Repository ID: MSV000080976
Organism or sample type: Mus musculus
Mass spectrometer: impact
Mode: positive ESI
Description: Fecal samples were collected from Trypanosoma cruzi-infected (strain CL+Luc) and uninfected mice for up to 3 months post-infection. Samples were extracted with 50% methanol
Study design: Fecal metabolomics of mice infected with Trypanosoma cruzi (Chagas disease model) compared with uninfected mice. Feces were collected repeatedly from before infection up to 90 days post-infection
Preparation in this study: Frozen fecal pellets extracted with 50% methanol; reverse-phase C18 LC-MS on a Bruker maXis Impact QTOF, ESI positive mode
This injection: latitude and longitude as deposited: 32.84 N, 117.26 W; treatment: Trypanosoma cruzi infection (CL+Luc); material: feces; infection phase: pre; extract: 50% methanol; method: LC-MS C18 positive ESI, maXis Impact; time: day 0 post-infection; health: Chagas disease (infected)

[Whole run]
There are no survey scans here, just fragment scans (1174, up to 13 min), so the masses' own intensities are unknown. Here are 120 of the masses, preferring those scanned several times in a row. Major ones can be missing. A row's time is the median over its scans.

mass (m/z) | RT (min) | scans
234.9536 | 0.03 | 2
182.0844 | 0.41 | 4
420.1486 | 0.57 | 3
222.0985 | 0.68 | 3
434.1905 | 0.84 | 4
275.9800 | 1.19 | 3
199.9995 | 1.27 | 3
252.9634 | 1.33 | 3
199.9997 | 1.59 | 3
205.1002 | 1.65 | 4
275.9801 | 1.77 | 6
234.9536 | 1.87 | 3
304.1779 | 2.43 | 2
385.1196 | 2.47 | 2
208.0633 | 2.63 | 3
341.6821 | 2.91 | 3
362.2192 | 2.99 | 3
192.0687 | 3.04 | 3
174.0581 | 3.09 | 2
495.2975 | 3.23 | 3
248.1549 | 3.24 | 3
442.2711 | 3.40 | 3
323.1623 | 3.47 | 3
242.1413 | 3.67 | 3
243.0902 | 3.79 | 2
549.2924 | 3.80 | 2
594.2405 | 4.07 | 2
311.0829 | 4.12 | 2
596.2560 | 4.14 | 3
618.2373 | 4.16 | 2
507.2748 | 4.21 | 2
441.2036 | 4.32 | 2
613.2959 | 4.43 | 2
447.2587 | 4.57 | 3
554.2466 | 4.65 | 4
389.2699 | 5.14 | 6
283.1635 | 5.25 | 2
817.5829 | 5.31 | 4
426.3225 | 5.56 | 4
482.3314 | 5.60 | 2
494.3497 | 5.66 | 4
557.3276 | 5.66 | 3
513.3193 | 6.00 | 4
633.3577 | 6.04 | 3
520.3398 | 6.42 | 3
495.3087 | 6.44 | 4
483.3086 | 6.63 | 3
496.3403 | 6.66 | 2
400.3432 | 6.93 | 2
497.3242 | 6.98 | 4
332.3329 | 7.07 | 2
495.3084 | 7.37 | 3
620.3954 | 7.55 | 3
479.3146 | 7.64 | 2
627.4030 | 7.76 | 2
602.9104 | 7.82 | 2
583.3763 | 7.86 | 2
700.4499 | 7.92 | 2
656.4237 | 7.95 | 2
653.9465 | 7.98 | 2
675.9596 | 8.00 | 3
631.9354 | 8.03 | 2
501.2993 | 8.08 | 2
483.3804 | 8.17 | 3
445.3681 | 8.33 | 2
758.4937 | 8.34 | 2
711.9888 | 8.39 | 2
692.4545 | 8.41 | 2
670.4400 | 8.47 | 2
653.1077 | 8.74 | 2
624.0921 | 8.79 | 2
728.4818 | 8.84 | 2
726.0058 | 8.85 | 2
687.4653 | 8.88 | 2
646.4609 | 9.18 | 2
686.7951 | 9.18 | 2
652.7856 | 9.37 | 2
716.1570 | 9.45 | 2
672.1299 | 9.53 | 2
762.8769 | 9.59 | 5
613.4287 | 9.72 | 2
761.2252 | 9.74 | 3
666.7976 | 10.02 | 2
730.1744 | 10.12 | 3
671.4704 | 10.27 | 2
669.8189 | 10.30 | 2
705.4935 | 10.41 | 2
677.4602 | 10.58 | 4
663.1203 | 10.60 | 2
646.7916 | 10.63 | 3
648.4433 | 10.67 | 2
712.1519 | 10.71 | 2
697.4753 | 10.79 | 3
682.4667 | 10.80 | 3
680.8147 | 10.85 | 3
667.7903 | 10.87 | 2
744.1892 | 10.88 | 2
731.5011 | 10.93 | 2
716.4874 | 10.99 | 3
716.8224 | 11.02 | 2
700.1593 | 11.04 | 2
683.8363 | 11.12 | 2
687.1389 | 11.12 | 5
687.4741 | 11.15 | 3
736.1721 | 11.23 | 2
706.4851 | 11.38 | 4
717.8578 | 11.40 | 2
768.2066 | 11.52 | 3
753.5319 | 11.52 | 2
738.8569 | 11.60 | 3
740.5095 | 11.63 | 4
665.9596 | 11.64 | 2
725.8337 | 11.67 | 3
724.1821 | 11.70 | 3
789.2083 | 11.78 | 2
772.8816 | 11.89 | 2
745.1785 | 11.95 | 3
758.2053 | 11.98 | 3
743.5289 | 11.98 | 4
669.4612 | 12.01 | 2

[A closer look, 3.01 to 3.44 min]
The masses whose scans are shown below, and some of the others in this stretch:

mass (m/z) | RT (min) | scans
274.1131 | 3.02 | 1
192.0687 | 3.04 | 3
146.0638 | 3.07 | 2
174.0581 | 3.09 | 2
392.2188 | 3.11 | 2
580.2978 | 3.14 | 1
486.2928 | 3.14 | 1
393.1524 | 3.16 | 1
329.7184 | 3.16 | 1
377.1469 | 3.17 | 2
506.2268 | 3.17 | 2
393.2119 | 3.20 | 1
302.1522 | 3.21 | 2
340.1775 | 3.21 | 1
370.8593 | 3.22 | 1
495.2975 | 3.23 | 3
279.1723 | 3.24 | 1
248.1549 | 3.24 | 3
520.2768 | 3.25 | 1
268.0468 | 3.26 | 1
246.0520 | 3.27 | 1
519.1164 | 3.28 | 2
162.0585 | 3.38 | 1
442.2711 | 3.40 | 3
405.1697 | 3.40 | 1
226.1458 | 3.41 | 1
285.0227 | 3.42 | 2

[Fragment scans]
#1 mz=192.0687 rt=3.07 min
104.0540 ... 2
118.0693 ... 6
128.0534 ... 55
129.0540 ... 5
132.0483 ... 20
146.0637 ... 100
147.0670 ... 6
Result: [M+H]+ of C7H13NO3S; best candidate, uncertain: N-acetyl-dl-methionine, CSCCC(NC(C)=O)C(=O)O. Likely class: Carboxylic acids and derivatives.
Peak formulas, by exact mass: 146.0637 = C6H12NOS+ (loss of CH2O2); 132.0483 = C5H10NOS+ (loss of C2H4O2); 128.0534 = C6H10NS+ (loss of CH2O2 + H2O); 118.0693 = C5H12NS+ (loss of C2H2O3)
Chance of each structure for C7H13NO3S [M+H]+: N-acetyl-dl-methionine, CSCCC(NC(C)=O)C(=O)O: 52%; CC(=O)CNC(CCS)C(=O)O: 5%; something else: 43%

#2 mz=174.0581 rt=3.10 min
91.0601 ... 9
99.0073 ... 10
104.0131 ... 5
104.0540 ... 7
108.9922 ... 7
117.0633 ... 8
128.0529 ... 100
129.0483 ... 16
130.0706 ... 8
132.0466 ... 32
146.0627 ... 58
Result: Comes out with scan 1, and together they fit one molecule, C7H13NO3S, as [M+H]+ there and [M+H-H2O]+ here. That would make the ion C7H12NO2S+.

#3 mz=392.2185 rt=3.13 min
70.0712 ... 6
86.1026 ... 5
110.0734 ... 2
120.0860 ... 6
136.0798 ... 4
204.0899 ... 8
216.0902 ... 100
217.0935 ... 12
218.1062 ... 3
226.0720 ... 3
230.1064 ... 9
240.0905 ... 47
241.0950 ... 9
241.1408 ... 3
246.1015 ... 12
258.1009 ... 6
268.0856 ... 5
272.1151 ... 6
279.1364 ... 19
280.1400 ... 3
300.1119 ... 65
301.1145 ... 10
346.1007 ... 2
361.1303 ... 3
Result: [M+H]+ of C20H29N3O5; a weak lead is Ile-Pro-Tyr, CCC(C)C(N)C(=O)N1CCCC1C(=O)NC(Cc1ccc(O)cc1)C(=O)O or something close to it. This scan alone may not settle the call.
Peak formulas, by exact mass: 279.1364 = C14H19N2O4+; 246.1015 = C13H14N2O3+•; 216.0902 = C12H12N2O2+•
Chance of each structure for C20H29N3O5 [M+H]+: Ile-Pro-Tyr, CCC(C)C(N)C(=O)N1CCCC1C(=O)NC(Cc1ccc(O)cc1)C(=O)O: 11%; Leu-Pro-Tyr, CC(C)CC(N)C(=O)N1CCCC1C(=O)NC(Cc1ccc(O)cc1)C(=O)O: 3%; something else: 86%

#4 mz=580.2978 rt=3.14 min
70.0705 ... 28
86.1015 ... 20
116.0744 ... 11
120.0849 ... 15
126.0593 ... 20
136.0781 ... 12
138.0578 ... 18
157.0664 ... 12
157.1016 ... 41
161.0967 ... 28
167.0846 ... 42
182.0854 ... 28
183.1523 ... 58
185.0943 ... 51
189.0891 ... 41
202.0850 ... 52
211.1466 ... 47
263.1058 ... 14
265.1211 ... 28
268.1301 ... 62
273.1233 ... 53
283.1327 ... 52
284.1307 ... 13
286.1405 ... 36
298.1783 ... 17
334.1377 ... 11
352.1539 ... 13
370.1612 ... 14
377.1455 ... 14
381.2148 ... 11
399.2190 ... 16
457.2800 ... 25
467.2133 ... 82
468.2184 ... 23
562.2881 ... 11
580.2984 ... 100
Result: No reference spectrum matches. Formula: undetermined. Mass differences fit H2O to 562.2881.

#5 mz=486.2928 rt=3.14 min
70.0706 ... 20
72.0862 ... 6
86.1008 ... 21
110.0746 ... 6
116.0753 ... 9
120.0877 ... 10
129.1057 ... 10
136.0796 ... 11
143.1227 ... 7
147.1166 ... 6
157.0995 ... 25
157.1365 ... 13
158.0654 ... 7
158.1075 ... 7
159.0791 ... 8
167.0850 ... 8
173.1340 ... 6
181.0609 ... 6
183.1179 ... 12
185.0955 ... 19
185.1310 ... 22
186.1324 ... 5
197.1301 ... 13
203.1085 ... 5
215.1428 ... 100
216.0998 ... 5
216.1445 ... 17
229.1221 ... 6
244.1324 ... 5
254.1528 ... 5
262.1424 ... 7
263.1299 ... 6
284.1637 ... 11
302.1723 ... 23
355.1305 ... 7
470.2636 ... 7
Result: Ion C22H40N5O7+, likely [M+H]+ of C22H39N5O7; structure open. Likely class: Polypeptides. This scan alone may not settle the call.
Peak formulas, by exact mass: 470.2636 = C21H36N5O7+ (loss of CH4); 302.1723 = C13H24N3O5+; 284.1637 = C13H22N3O4+; 262.1424 = C10H20N3O5+; 254.1528 = C12H20N3O3+; 216.0998 = C8H14N3O4+; 215.1428 = C13H17N3+•; 203.1085 = C13H15O2+; 197.1301 = C10H17N2O2+; 185.1310 = C9H17N2O2+; 185.0955 = C11H11N3+•; 183.1179 = C14H15+; 173.1340 = C13H17+
Chance of each structure for C22H39N5O7 [M+H]+: CC(C)CC(N)C(=O)NC(C)C(=O)NC(CO)C(=O)N1CCCC1C(=O)NC(C(=O)O)C(C)C (in silico): 8%; CC(C)CC(NC(=O)C(C)N)C(=O)NC(CO)C(=O)N1CCCC1C(=O)NC(C(=O)O)C(C)C (in silico): 3%; something else: 89%

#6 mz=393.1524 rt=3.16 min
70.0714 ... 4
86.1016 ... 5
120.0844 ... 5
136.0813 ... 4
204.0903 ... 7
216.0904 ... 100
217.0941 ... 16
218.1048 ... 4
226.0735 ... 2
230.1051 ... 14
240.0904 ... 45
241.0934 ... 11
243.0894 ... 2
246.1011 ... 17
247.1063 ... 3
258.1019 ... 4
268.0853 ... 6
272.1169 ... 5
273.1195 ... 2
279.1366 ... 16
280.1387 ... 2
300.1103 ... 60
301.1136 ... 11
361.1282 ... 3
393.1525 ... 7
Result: [M+H]+ of C16H20N6O6; best candidate, uncertain: COC(=O)NC(C(=O)OC)C(O)Cc1c(C)nc2n(C)c3nc[nH]c3c(=O)n12. Likely class: Carboxylic acids and derivatives.
Peak formulas, by exact mass: 393.1525 = C16H21N6O6+ (precursor); 300.1103 = C14H14N5O3+ (loss of C2H7NO3); 272.1169 = C13H14N5O2+; 246.1011 = C11H12N5O2+; 240.0904 = C12H10N5O+; 216.0904 = C10H10N5O+; 204.0903 = C9H10N5O+
Chance of each structure for C16H20N6O6 [M+H]+: COC(=O)NC(C(=O)OC)C(O)Cc1c(C)nc2n(C)c3nc[nH]c3c(=O)n12: 64%; COC(=O)NC(CC(O)c1c(C)nc2n(C)c3nc[nH]c3c(=O)n12)C(=O)OC (in silico): 3%; something else: 33%

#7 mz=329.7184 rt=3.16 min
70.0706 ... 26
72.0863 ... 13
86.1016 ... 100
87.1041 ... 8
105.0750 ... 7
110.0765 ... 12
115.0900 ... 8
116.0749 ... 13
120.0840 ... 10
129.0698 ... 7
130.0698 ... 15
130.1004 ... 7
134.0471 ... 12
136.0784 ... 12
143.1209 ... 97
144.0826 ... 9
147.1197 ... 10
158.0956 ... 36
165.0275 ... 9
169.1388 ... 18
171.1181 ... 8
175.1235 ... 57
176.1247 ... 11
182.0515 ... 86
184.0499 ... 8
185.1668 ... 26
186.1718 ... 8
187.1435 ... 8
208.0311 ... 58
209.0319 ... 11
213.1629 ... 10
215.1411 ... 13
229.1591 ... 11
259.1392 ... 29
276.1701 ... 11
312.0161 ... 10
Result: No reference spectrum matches. Formula: undetermined.

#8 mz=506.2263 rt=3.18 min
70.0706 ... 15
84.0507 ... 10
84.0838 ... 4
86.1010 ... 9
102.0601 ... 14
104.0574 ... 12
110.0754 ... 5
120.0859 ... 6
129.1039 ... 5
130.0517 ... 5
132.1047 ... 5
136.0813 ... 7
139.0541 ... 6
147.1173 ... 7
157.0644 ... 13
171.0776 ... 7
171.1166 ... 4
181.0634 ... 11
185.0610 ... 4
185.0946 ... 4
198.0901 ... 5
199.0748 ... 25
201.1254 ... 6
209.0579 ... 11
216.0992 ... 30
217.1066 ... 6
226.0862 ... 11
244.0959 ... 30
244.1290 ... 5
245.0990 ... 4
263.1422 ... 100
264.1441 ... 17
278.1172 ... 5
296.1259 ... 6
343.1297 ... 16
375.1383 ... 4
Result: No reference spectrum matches. Formula: undetermined.

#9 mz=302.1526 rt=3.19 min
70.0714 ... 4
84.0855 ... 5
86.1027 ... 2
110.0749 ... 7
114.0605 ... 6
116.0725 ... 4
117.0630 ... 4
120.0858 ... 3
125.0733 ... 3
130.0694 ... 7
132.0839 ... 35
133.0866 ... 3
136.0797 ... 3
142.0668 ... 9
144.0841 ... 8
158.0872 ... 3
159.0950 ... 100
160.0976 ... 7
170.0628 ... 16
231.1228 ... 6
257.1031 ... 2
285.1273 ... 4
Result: Ion formula probably C16H20N3O3+. This scan alone may not settle the call. Some main peaks are unassigned, so the spectrum may be mixed.

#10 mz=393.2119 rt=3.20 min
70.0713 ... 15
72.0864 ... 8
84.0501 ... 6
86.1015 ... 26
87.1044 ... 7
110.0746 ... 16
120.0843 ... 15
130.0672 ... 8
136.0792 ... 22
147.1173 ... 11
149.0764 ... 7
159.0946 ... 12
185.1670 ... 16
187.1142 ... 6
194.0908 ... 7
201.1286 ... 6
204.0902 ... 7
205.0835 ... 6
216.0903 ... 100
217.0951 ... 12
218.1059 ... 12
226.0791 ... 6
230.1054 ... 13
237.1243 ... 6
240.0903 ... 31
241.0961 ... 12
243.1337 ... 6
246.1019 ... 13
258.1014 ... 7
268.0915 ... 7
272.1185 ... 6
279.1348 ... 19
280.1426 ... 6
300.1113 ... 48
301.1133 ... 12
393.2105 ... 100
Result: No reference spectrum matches. Formula: undetermined.

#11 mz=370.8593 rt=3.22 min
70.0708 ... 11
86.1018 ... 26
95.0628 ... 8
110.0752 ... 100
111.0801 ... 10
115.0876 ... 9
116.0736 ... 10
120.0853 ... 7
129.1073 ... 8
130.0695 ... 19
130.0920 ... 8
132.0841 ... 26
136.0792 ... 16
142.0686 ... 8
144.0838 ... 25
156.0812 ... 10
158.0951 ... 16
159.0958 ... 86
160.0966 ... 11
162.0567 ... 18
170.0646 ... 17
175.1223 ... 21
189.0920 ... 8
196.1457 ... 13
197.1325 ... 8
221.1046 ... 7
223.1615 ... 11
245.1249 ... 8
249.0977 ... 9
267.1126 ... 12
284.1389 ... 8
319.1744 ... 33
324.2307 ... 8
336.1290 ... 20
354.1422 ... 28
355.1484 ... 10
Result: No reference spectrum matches. Formula: undetermined.

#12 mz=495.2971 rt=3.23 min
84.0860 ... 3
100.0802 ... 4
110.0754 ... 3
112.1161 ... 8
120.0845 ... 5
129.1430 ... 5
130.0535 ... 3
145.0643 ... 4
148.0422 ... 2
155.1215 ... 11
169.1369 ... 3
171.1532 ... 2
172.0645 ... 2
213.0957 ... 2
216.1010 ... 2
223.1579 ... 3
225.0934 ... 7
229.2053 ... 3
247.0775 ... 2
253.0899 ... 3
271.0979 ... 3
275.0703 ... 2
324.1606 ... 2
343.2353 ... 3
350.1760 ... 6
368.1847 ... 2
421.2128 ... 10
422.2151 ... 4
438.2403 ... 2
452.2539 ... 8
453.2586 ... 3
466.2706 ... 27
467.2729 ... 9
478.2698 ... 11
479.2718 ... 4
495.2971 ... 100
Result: Composition C28H39N4O4+; not identified further. This scan alone may not settle the call.

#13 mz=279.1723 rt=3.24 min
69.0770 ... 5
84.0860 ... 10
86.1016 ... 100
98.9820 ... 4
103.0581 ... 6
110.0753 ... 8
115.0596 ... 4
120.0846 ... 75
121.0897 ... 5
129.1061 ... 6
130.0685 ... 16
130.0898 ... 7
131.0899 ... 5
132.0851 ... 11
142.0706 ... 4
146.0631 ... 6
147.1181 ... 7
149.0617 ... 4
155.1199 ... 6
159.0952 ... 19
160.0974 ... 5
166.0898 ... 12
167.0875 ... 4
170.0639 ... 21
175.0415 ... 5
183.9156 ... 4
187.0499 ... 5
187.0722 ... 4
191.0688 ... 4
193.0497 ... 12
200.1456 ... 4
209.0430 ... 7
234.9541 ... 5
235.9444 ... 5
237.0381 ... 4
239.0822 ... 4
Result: Ion formula probably C15H23N2O3+. This scan alone may not settle the call. Some main peaks are unassigned, so the spectrum may be mixed.

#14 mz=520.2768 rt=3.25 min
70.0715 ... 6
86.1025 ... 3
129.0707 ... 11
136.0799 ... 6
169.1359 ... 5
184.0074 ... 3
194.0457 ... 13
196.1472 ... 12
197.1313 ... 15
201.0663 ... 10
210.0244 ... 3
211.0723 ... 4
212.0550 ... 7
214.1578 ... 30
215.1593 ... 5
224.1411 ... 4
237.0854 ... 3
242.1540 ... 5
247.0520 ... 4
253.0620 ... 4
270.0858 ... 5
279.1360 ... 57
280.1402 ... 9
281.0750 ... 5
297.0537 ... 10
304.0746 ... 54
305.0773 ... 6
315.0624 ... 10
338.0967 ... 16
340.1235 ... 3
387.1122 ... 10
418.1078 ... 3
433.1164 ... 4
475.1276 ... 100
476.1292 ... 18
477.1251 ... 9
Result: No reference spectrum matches. Formula: undetermined.

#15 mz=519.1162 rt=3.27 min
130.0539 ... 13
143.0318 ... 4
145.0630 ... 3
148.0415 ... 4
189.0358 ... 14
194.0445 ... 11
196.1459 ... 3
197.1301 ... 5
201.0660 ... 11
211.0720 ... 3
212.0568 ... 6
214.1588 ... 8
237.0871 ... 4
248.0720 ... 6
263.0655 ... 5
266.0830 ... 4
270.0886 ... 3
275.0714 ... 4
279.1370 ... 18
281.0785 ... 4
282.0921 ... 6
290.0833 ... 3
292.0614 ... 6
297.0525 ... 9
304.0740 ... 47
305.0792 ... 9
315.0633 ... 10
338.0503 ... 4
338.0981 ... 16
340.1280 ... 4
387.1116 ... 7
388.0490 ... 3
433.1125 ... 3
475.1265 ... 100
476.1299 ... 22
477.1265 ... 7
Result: Probably not a sample metabolite as such: iron adduct ion, FeC18H29N3O11+. This scan alone may not settle the call.

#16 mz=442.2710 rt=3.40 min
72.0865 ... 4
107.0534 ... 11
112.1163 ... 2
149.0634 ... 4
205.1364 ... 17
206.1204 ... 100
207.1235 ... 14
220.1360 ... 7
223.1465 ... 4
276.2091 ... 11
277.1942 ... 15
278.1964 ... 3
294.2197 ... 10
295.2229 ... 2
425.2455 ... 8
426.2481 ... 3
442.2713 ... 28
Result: Ion C25H36N3O4+, likely [M+H]+ of C25H35N3O4; structure open. Likely class: Phenols.
Peak formulas, by exact mass: 442.2713 = C25H36N3O4+ (precursor); 425.2455 = C25H33N2O4+ (loss of NH3); 294.2197 = C16H28N3O2+; 277.1942 = C16H25N2O2+; 276.2091 = C16H26N3O+; 223.1465 = C12H19N2O2+; 220.1360 = C13H18NO2+; 206.1204 = C12H16NO2+; 205.1364 = C12H17N2O+
Chance of each structure for C25H35N3O4 [M+H]+: NCCCCN(CCCNC(=O)CCc1ccc(O)cc1)C(=O)CCc1ccc(O)cc1 (in silico): 11%; O=C(CCc1ccc(O)cc1)NCCCCNCCCNC(=O)CCc1ccc(O)cc1 (in silico): 5%; something else: 84%

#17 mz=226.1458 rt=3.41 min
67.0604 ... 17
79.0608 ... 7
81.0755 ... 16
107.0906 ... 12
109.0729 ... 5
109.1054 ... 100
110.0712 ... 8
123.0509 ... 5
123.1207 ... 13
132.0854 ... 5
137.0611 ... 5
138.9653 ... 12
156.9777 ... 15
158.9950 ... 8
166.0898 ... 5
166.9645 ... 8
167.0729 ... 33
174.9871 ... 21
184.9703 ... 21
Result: Ion formula probably C12H20NO3+. This scan alone may not settle the call. Some main peaks are unassigned, so the spectrum may be mixed.

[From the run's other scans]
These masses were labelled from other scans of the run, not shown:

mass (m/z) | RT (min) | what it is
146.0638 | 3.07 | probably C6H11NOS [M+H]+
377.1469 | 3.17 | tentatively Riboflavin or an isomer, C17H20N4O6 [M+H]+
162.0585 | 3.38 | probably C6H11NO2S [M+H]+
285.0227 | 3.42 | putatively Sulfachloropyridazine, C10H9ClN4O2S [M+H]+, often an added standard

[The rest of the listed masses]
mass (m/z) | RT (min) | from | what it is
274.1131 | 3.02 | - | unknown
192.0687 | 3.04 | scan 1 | tentatively N-acetyl-dl-methionine, C7H13NO3S [M+H]+
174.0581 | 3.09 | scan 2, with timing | probably [M+H-H2O]+ of the molecule that gives 192.0687 (tentatively N-acetyl-dl-methionine)
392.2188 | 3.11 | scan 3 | tentatively Ile-Pro-Tyr or an isomer, C20H29N3O5 [M+H]+
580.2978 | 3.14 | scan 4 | unknown
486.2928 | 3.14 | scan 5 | probably C22H39N5O7 [M+H]+
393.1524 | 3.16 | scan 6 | tentatively COC(=O)NC(C(=O)OC)C(O)Cc1c(C)nc2n(C)c3nc[nH]c3c(=O)n12, C16H20N6O6 [M+H]+
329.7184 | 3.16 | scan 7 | unknown
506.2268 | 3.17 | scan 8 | unknown
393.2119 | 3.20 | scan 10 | unknown
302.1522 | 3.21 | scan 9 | tentatively C16H20N3O3+ (the spectrum may be mixed)
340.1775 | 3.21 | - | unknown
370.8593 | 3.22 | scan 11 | unknown
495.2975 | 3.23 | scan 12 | probably C28H39N4O4+
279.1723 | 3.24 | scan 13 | tentatively C15H23N2O3+ (the spectrum may be mixed)
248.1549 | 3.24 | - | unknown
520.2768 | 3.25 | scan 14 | unknown
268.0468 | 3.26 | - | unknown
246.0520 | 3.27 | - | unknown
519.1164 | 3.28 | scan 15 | probably an iron adduct ion
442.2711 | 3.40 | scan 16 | probably C25H35N3O4 [M+H]+
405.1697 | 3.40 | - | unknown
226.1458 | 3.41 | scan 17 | tentatively C12H20NO3+ (the spectrum may be mixed)

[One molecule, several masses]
- At 3.04 min, 2 masses probably come from one molecule, tentatively N-acetyl-dl-methionine (C7H13NO3S): 192.0687 [M+H]+ and 174.0581 [M+H-H2O]+.